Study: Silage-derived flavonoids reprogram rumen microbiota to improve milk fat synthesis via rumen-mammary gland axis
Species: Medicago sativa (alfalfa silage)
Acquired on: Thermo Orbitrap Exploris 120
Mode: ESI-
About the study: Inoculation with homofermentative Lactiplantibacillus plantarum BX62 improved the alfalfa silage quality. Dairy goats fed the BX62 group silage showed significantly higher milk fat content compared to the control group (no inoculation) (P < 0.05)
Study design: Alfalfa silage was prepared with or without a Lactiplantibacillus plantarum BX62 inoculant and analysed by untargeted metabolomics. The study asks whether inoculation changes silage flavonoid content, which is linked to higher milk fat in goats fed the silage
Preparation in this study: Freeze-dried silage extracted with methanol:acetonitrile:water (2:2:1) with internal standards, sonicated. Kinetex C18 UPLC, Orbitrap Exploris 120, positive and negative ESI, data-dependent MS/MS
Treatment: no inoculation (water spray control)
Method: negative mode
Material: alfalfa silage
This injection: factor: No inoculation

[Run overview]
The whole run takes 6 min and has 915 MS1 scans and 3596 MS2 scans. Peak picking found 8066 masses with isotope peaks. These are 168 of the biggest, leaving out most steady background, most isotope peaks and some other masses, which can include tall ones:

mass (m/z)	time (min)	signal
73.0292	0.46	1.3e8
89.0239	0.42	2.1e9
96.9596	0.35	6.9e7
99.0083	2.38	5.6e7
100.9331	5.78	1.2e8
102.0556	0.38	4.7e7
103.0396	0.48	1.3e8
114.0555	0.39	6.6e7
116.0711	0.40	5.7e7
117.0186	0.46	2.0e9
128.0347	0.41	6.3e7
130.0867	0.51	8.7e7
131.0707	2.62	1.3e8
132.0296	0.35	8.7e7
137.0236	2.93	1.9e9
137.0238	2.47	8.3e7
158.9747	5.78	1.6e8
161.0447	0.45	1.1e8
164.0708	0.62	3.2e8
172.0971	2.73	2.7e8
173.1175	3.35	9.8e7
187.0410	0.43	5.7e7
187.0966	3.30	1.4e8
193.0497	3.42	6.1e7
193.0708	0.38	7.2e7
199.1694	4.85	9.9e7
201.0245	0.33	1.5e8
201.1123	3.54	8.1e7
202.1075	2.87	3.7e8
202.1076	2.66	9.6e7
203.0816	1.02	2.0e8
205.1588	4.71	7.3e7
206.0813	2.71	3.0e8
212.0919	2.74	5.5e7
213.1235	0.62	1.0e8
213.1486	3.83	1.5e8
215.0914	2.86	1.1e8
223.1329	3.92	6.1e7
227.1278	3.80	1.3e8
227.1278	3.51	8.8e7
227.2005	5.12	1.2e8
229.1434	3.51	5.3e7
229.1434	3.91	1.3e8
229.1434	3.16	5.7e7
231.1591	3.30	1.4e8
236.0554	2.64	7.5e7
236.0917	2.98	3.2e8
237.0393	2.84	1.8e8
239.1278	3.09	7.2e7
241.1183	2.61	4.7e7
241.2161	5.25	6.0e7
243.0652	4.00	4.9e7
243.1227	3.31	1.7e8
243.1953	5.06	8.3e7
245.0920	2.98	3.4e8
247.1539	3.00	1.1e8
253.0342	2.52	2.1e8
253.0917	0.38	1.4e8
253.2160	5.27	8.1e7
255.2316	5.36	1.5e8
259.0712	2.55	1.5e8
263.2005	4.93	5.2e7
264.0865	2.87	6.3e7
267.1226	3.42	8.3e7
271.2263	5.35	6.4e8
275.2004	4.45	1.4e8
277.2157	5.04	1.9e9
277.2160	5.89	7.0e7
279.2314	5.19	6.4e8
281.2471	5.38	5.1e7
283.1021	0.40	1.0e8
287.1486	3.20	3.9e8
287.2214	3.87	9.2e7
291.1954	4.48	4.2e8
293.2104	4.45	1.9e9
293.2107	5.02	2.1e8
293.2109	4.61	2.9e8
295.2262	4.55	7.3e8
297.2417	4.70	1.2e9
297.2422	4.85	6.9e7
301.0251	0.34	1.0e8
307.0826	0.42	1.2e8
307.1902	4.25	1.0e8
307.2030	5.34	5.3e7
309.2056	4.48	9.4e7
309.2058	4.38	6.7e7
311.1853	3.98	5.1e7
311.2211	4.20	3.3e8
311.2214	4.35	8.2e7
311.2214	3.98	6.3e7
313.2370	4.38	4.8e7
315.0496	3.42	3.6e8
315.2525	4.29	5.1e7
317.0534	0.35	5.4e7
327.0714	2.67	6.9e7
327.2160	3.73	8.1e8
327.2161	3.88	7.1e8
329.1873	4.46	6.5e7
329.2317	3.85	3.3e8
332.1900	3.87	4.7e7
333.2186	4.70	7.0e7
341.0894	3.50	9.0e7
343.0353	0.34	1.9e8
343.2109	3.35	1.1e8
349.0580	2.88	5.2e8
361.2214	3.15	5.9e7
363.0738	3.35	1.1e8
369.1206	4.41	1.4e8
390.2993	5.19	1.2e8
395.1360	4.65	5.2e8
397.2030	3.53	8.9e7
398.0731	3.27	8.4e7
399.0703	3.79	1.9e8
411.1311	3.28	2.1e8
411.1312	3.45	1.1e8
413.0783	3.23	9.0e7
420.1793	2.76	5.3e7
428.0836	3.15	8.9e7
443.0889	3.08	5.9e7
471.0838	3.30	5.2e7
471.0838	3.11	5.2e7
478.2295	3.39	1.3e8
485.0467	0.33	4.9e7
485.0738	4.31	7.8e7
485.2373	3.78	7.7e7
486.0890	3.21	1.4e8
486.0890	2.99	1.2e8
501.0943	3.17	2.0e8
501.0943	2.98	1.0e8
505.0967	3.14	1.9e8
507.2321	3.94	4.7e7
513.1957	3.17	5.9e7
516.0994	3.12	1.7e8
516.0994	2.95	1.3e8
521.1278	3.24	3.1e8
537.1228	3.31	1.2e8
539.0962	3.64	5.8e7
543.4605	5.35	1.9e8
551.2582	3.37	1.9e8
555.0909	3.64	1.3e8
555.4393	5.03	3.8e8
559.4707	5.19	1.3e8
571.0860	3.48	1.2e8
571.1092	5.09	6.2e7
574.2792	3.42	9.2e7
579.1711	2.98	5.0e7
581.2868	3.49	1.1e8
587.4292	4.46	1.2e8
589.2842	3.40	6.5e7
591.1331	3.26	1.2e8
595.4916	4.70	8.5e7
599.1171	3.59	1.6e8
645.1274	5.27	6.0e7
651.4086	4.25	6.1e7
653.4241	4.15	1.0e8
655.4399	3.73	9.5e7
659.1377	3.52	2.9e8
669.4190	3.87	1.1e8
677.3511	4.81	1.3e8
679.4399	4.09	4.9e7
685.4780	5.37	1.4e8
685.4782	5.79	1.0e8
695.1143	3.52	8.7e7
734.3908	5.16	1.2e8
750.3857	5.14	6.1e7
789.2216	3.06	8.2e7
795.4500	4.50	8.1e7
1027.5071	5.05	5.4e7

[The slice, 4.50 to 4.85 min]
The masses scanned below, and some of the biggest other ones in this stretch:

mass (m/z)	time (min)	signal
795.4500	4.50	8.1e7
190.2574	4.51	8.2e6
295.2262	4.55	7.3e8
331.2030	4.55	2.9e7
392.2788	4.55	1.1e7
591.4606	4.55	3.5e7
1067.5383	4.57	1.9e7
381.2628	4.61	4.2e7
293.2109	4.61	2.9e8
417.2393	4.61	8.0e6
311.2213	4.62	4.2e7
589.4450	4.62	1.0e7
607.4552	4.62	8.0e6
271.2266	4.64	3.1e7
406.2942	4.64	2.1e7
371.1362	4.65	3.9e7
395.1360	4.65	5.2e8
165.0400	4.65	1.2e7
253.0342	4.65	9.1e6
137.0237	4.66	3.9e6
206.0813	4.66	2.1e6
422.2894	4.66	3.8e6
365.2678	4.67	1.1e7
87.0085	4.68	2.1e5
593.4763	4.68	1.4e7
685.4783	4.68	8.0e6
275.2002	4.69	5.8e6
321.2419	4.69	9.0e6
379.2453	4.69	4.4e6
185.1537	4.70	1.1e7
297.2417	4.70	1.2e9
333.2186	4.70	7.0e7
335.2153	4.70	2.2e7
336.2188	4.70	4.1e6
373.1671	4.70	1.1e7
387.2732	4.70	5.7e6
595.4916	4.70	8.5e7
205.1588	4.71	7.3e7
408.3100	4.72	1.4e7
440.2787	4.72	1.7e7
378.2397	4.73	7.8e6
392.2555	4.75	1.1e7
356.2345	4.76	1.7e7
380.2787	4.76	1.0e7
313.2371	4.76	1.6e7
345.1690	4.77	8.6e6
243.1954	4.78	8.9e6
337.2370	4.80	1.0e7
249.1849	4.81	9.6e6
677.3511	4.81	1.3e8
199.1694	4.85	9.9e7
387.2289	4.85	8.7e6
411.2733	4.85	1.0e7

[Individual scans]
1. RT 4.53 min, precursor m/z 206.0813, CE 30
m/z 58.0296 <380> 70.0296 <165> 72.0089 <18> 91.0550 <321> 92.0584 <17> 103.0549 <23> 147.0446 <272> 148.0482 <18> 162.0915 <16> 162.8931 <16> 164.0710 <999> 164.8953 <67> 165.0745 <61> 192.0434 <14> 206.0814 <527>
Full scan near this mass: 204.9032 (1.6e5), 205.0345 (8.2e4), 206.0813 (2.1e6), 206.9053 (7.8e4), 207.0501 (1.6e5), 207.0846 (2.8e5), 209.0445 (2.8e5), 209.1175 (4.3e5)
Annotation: Neutral formula C11H13NO3 ([M-H]-); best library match N-acetylphenylalanine, SMILES CC(=O)NC(Cc1ccccc1)C(=O)O. Belongs to Organic acids and derivatives / Carboxylic acids and derivatives.

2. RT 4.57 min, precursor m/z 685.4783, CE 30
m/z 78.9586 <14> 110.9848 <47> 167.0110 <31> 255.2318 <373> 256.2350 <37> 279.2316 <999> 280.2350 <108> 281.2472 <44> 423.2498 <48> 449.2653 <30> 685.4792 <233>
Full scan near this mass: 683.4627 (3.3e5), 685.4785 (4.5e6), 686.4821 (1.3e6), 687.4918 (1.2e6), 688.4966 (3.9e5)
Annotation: Ion C38H70O8P-, likely [M-H]- of C38H71O8P; structure open. (p = 1.00). Likely class: Glycerophospholipids.
Ranked candidates for C38H71O8P [M-H]-:
- CCCCCC=CCC=CCCCCCCCC(=O)OCC(COP(=O)(O)OC)OC(=O)CCCCCCCCCCCCCCC (in silico) (0.13)
- CCCCCCC=CCCCCCCCC(=O)OCC(COP(=O)(O)OC)OC(=O)CCCCCCCC=CCCCCCCCC (0.11)
- CCCCCCCC=CCCCCCCCC(=O)OCC(COP(=O)(O)OC)OC(=O)CCCCCCCC=CCCCCCCC (0.04)
- not listed (0.72)

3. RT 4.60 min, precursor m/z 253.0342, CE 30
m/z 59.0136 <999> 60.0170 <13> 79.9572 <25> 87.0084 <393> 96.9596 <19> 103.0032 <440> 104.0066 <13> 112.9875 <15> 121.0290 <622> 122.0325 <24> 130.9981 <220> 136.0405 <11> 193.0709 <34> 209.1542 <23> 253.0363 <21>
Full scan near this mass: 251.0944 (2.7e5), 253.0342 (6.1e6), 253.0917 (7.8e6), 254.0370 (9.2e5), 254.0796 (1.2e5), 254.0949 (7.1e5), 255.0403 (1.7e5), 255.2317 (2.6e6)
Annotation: Composition C11H9O7-; not identified further. (p = 1.00) Likely class: Benzene and substituted derivatives.

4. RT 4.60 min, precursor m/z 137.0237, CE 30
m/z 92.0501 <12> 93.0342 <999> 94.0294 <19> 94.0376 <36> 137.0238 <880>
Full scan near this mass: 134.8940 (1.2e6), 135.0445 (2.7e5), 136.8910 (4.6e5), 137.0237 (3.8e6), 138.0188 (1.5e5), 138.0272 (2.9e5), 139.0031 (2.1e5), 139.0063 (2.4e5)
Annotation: Ion C7H5O3-, likely [M-H]- of C7H6O3; structure open. (p = 0.99).
Ranked candidates for C7H6O3 [M-H]-:
- 4-Hydroxybenzoic acid, O=C(O)c1ccc(O)cc1 (0.24)
- Salicylic acid, O=C(O)c1ccccc1O (0.15)
- 3-oxocyclohexa-1,4-diene-1-carboxylic acid, O=C1C=CCC(C(=O)O)=C1 (0.03)
- not listed (0.58)

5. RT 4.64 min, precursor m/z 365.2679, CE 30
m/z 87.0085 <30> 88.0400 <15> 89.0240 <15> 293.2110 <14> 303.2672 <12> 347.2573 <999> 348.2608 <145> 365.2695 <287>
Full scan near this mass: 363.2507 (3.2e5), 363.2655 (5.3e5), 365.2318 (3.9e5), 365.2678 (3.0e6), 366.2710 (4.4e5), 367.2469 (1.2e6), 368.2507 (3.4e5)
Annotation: Ion C22H37O4-, likely [M-H]- of C22H38O4; structure open. (p = 0.98) Likely class: Fatty Acyls.

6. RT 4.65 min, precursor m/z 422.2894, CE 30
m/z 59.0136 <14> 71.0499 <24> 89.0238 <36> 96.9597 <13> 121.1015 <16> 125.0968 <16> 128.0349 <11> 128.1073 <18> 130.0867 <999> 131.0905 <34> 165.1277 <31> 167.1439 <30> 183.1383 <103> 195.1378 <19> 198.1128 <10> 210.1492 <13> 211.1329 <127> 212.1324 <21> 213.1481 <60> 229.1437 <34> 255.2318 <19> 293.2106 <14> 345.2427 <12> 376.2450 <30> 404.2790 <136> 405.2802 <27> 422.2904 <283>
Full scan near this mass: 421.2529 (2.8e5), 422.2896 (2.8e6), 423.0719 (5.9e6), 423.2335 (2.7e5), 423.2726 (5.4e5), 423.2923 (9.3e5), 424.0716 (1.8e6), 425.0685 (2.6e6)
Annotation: Ion C24H40NO5-, likely [M-H]- of C24H41NO5; structure open. (p = 0.99) Likely class: Carboxylic acids and derivatives.

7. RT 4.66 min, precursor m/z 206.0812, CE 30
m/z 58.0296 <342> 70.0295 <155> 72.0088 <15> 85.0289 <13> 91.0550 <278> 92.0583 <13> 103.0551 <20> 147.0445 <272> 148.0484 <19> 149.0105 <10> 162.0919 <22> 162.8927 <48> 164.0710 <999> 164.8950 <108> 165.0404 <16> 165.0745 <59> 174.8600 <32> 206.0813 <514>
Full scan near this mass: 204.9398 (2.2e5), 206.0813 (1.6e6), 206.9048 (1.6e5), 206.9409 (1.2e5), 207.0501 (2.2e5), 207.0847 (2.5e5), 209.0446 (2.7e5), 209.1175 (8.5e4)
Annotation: Putatively N-acetylphenylalanine (C11H13NO3, [M-H]-): CC(=O)NC(Cc1ccccc1)C(=O)O. Compound class: Organic acids and derivatives / Carboxylic acids and derivatives.

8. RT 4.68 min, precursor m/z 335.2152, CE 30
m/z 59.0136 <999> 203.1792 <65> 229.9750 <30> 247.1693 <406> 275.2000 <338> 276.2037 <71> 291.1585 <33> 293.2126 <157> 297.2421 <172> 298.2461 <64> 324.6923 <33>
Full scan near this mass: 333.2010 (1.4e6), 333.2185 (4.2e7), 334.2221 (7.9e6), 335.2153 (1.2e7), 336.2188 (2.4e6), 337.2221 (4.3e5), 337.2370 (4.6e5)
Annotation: Best ion formula, uncertain: C18H34ClO3-. What was isolated is the M+2 isotope of that ion. (p = 0.72)

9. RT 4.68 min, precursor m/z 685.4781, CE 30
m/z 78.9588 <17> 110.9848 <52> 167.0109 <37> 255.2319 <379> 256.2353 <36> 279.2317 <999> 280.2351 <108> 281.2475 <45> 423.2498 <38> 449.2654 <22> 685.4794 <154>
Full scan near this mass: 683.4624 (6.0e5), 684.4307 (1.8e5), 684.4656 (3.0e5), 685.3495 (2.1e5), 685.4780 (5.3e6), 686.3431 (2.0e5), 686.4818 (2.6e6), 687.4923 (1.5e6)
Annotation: Ion C38H70O8P-, likely [M-H]- of C38H71O8P; structure open. (p = 1.00). Likely class: Glycerophospholipids.
Ranked candidates for C38H71O8P [M-H]-:
- CCCCCC=CCC=CCCCCCCCC(=O)OCC(COP(=O)(O)OC)OC(=O)CCCCCCCCCCCCCCC (in silico) (0.13)
- CCCCCCC=CCCCCCCCC(=O)OCC(COP(=O)(O)OC)OC(=O)CCCCCCCC=CCCCCCCCC (0.11)
- CCCCCCCC=CCCCCCCCC(=O)OCC(COP(=O)(O)OC)OC(=O)CCCCCCCC=CCCCCCCC (0.04)
- not listed (0.72)

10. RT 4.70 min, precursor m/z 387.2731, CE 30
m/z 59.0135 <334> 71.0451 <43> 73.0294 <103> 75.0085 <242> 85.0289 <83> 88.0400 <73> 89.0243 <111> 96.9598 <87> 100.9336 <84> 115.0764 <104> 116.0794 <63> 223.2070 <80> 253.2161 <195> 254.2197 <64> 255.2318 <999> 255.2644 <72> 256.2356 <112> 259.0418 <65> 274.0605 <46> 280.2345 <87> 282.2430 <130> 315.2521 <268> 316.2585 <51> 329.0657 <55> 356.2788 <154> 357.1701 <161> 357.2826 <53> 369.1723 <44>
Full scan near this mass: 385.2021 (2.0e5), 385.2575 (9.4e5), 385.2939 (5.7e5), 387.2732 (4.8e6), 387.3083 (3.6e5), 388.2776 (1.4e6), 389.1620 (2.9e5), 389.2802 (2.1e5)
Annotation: Ranked ion formulas (unconfirmed): C21H39O6- 0.87. The first would be C21H40O6 as [M-H]-. Losses from the precursor: C5H8O4 to 255.2318. Low-mass fragments fit 115.0764 C6H11O2-, 89.0243 C3H5O3-, 75.0085 C2H3O3-, 73.0294 C3H5O2-, 59.0135 C2H3O2-.

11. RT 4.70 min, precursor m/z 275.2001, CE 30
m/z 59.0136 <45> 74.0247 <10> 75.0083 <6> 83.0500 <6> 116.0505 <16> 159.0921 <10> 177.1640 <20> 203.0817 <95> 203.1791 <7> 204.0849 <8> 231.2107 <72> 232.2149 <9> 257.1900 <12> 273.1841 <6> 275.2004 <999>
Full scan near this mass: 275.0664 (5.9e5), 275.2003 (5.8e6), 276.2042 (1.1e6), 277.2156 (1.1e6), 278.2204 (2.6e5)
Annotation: Composition C18H27O2-; not identified further. (p = 0.99) Likely class: Fatty Acyls.

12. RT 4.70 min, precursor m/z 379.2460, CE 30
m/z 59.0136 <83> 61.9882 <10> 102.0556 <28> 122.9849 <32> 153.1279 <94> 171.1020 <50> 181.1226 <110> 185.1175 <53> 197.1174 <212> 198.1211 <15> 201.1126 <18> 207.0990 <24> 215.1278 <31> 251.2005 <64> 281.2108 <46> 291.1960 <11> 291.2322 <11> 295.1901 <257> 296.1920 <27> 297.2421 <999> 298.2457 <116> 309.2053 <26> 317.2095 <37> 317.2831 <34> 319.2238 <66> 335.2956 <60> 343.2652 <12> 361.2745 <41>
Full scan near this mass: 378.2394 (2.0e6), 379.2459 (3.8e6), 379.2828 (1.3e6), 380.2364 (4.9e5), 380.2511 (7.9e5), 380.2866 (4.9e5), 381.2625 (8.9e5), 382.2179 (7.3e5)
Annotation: Best ion formula, uncertain: C22H35O5-. (p = 0.70)

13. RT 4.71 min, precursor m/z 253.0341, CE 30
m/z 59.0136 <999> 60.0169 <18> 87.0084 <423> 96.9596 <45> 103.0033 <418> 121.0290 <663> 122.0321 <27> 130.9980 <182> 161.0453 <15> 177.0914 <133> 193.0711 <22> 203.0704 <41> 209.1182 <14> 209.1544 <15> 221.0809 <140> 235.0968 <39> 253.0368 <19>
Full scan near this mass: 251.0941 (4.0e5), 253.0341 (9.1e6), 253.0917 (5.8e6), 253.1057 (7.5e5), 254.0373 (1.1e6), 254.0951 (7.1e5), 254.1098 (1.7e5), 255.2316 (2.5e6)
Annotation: [M-H]- of C11H10O7; best candidate, uncertain: Benzoyl meso-tartaric acid, O=C(OC(C(=O)O)C(O)C(=O)O)c1ccccc1. (p = 0.66). Likely class: Benzene and substituted derivatives.
Ranked candidates for C11H10O7 [M-H]-:
- Benzoyl meso-tartaric acid, O=C(OC(C(=O)O)C(O)C(=O)O)c1ccccc1 (0.66)
- 4-benzoyloxy-2,3-dihydroxy-4-oxobutanoic acid, O=C(OC(=O)C(O)C(O)C(=O)O)c1ccccc1 (0.08)
- not listed (0.26)

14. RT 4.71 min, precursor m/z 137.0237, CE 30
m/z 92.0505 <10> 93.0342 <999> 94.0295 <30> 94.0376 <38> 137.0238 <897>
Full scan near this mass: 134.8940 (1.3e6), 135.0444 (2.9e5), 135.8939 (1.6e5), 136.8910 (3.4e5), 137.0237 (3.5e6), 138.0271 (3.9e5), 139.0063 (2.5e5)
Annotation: Ion C7H5O3-, likely [M-H]- of C7H6O3; structure open. (p = 0.99).
Ranked candidates for C7H6O3 [M-H]-:
- 4-Hydroxybenzoic acid, O=C(O)c1ccc(O)cc1 (0.24)
- Salicylic acid, O=C(O)c1ccccc1O (0.15)
- 3-oxocyclohexa-1,4-diene-1-carboxylic acid, O=C1C=CCC(C(=O)O)=C1 (0.03)
- not listed (0.58)

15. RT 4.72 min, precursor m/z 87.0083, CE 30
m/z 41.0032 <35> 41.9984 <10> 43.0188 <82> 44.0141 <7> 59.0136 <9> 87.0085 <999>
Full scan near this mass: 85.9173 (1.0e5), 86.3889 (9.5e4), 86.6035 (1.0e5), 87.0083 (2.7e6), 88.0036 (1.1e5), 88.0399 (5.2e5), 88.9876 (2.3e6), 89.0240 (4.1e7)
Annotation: Composition C3H3O3-; not identified further. (p = 1.00)

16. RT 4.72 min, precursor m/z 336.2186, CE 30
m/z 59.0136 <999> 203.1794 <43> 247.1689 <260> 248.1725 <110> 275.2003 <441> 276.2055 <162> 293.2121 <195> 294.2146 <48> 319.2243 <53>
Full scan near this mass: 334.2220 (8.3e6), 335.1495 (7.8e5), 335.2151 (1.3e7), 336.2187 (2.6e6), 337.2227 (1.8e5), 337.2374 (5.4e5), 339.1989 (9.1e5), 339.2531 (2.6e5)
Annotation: Losses from the precursor: HNCO to 293.2121. Low-mass fragments fit 59.0136 C2H3O2-.

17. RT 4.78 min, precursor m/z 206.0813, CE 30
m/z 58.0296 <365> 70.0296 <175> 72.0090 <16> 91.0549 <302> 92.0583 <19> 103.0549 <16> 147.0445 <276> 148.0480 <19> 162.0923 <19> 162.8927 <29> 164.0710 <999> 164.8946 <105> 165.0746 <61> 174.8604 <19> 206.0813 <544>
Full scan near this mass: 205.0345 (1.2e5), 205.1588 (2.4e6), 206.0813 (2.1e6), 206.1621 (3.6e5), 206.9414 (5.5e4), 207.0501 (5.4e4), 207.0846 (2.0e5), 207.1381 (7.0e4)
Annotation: N-acetylphenylalanine, C11H13NO3, [M-H]-, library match (level 2). SMILES CC(=O)NC(Cc1ccccc1)C(=O)O. Class: Organic acids and derivatives > Carboxylic acids and derivatives.

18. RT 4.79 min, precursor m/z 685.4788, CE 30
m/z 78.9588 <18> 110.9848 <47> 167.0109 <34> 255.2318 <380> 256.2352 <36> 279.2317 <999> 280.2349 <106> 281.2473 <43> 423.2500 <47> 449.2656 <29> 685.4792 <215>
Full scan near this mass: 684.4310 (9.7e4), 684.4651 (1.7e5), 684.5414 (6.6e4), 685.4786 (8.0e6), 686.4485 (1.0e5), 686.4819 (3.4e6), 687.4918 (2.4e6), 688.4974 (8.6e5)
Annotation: Ion C38H70O8P-, likely [M-H]- of C38H71O8P; structure open. (p = 1.00). Likely class: Glycerophospholipids.
Ranked candidates for C38H71O8P [M-H]-:
- CCCCCC=CCC=CCCCCCCCC(=O)OCC(COP(=O)(O)OC)OC(=O)CCCCCCCCCCCCCCC (in silico) (0.13)
- CCCCCCC=CCCCCCCCC(=O)OCC(COP(=O)(O)OC)OC(=O)CCCCCCCC=CCCCCCCCC (0.11)
- CCCCCCCC=CCCCCCCCC(=O)OCC(COP(=O)(O)OC)OC(=O)CCCCCCCC=CCCCCCCC (0.04)
- not listed (0.72)

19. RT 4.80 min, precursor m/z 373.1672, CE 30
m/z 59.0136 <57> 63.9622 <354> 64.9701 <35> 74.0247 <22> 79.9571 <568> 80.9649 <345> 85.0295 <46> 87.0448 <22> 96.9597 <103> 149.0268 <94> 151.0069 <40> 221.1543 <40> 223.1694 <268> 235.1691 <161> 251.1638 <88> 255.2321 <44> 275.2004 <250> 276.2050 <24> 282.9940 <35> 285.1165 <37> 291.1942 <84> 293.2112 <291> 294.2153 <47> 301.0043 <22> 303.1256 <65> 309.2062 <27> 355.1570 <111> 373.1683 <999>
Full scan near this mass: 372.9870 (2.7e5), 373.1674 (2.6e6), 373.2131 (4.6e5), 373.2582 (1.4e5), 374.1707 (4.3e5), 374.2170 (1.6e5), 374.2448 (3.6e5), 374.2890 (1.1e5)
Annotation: Ion C18H29O6S-, likely [M-H]- of C18H30O6S; structure open. (p = 0.99)

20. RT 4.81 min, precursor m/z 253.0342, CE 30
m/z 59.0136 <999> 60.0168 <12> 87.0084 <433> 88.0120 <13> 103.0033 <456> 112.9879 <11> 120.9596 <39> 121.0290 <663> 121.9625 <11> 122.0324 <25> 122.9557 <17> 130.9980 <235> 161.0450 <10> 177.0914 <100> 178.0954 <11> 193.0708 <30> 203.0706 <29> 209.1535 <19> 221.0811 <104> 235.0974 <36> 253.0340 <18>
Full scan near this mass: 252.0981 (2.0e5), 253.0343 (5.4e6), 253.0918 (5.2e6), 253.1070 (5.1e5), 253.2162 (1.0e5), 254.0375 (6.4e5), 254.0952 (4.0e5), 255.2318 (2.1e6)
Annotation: Composition C11H9O7-; not identified further. (p = 1.00) Likely class: Benzene and substituted derivatives.

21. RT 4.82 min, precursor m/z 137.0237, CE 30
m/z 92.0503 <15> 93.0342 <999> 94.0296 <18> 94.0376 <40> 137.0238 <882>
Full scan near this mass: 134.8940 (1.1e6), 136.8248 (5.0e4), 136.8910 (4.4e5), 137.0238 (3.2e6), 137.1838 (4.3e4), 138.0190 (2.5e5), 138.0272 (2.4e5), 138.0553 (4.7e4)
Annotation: Ion C7H5O3-, likely [M-H]- of C7H6O3; structure open. (p = 0.99).
Ranked candidates for C7H6O3 [M-H]-:
- 4-Hydroxybenzoic acid, O=C(O)c1ccc(O)cc1 (0.24)
- Salicylic acid, O=C(O)c1ccccc1O (0.15)
- 3-oxocyclohexa-1,4-diene-1-carboxylic acid, O=C1C=CCC(C(=O)O)=C1 (0.03)
- not listed (0.58)

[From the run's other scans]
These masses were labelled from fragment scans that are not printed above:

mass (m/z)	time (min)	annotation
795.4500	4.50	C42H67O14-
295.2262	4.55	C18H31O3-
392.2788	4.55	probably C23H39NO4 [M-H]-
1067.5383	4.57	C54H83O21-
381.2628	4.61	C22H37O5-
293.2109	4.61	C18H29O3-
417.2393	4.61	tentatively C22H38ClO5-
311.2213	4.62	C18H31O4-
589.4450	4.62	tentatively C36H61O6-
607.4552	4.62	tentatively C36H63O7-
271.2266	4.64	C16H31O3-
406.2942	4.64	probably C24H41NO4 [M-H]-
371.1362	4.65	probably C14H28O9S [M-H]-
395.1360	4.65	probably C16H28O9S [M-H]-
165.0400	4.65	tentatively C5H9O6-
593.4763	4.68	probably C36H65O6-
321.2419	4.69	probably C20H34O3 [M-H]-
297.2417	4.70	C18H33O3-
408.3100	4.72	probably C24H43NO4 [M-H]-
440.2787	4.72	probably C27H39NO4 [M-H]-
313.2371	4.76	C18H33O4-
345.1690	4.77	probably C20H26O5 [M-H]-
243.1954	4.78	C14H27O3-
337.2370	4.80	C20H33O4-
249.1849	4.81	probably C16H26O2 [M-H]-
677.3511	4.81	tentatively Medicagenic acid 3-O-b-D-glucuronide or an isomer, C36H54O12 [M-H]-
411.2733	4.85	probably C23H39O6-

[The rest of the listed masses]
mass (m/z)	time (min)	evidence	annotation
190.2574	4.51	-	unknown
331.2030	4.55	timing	probably [M+Cl]- of the molecule that gives 295.2262 (C18H32O3)
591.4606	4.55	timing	probably [2M-H]- of the molecule that gives 295.2262 (C18H32O3)
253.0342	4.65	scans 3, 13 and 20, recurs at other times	tentatively Benzoyl meso-tartaric acid, C11H10O7 [M-H]- (perhaps background, or a peak's tail)
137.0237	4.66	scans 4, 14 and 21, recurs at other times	probably C7H6O3 [M-H]- (perhaps background, or a peak's tail)
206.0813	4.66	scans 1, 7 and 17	putatively N-acetylphenylalanine, C11H13NO3 [M-H]-
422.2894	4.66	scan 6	probably C24H41NO5 [M-H]-
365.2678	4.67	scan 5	probably C22H38O4 [M-H]-
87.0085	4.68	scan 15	C3H3O3-
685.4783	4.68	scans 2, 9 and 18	probably C38H71O8P [M-H]-
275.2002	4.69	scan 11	C18H27O2-
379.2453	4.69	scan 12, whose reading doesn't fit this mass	unknown
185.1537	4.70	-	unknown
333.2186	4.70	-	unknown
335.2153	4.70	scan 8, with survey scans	probably an isotope peak of 333.2186
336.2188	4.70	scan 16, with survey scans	probably an isotope peak of 333.2186
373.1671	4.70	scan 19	probably C18H30O6S [M-H]-
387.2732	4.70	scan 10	unknown
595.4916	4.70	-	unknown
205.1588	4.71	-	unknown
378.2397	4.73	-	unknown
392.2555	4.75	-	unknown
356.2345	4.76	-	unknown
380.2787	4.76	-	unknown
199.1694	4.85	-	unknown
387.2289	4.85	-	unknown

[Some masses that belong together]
- At 4.55 min, 3 masses probably come from one molecule, C18H32O3: 295.2262 [M-H]-, 331.2030 [M+Cl]- and 591.4606 [2M-H]-.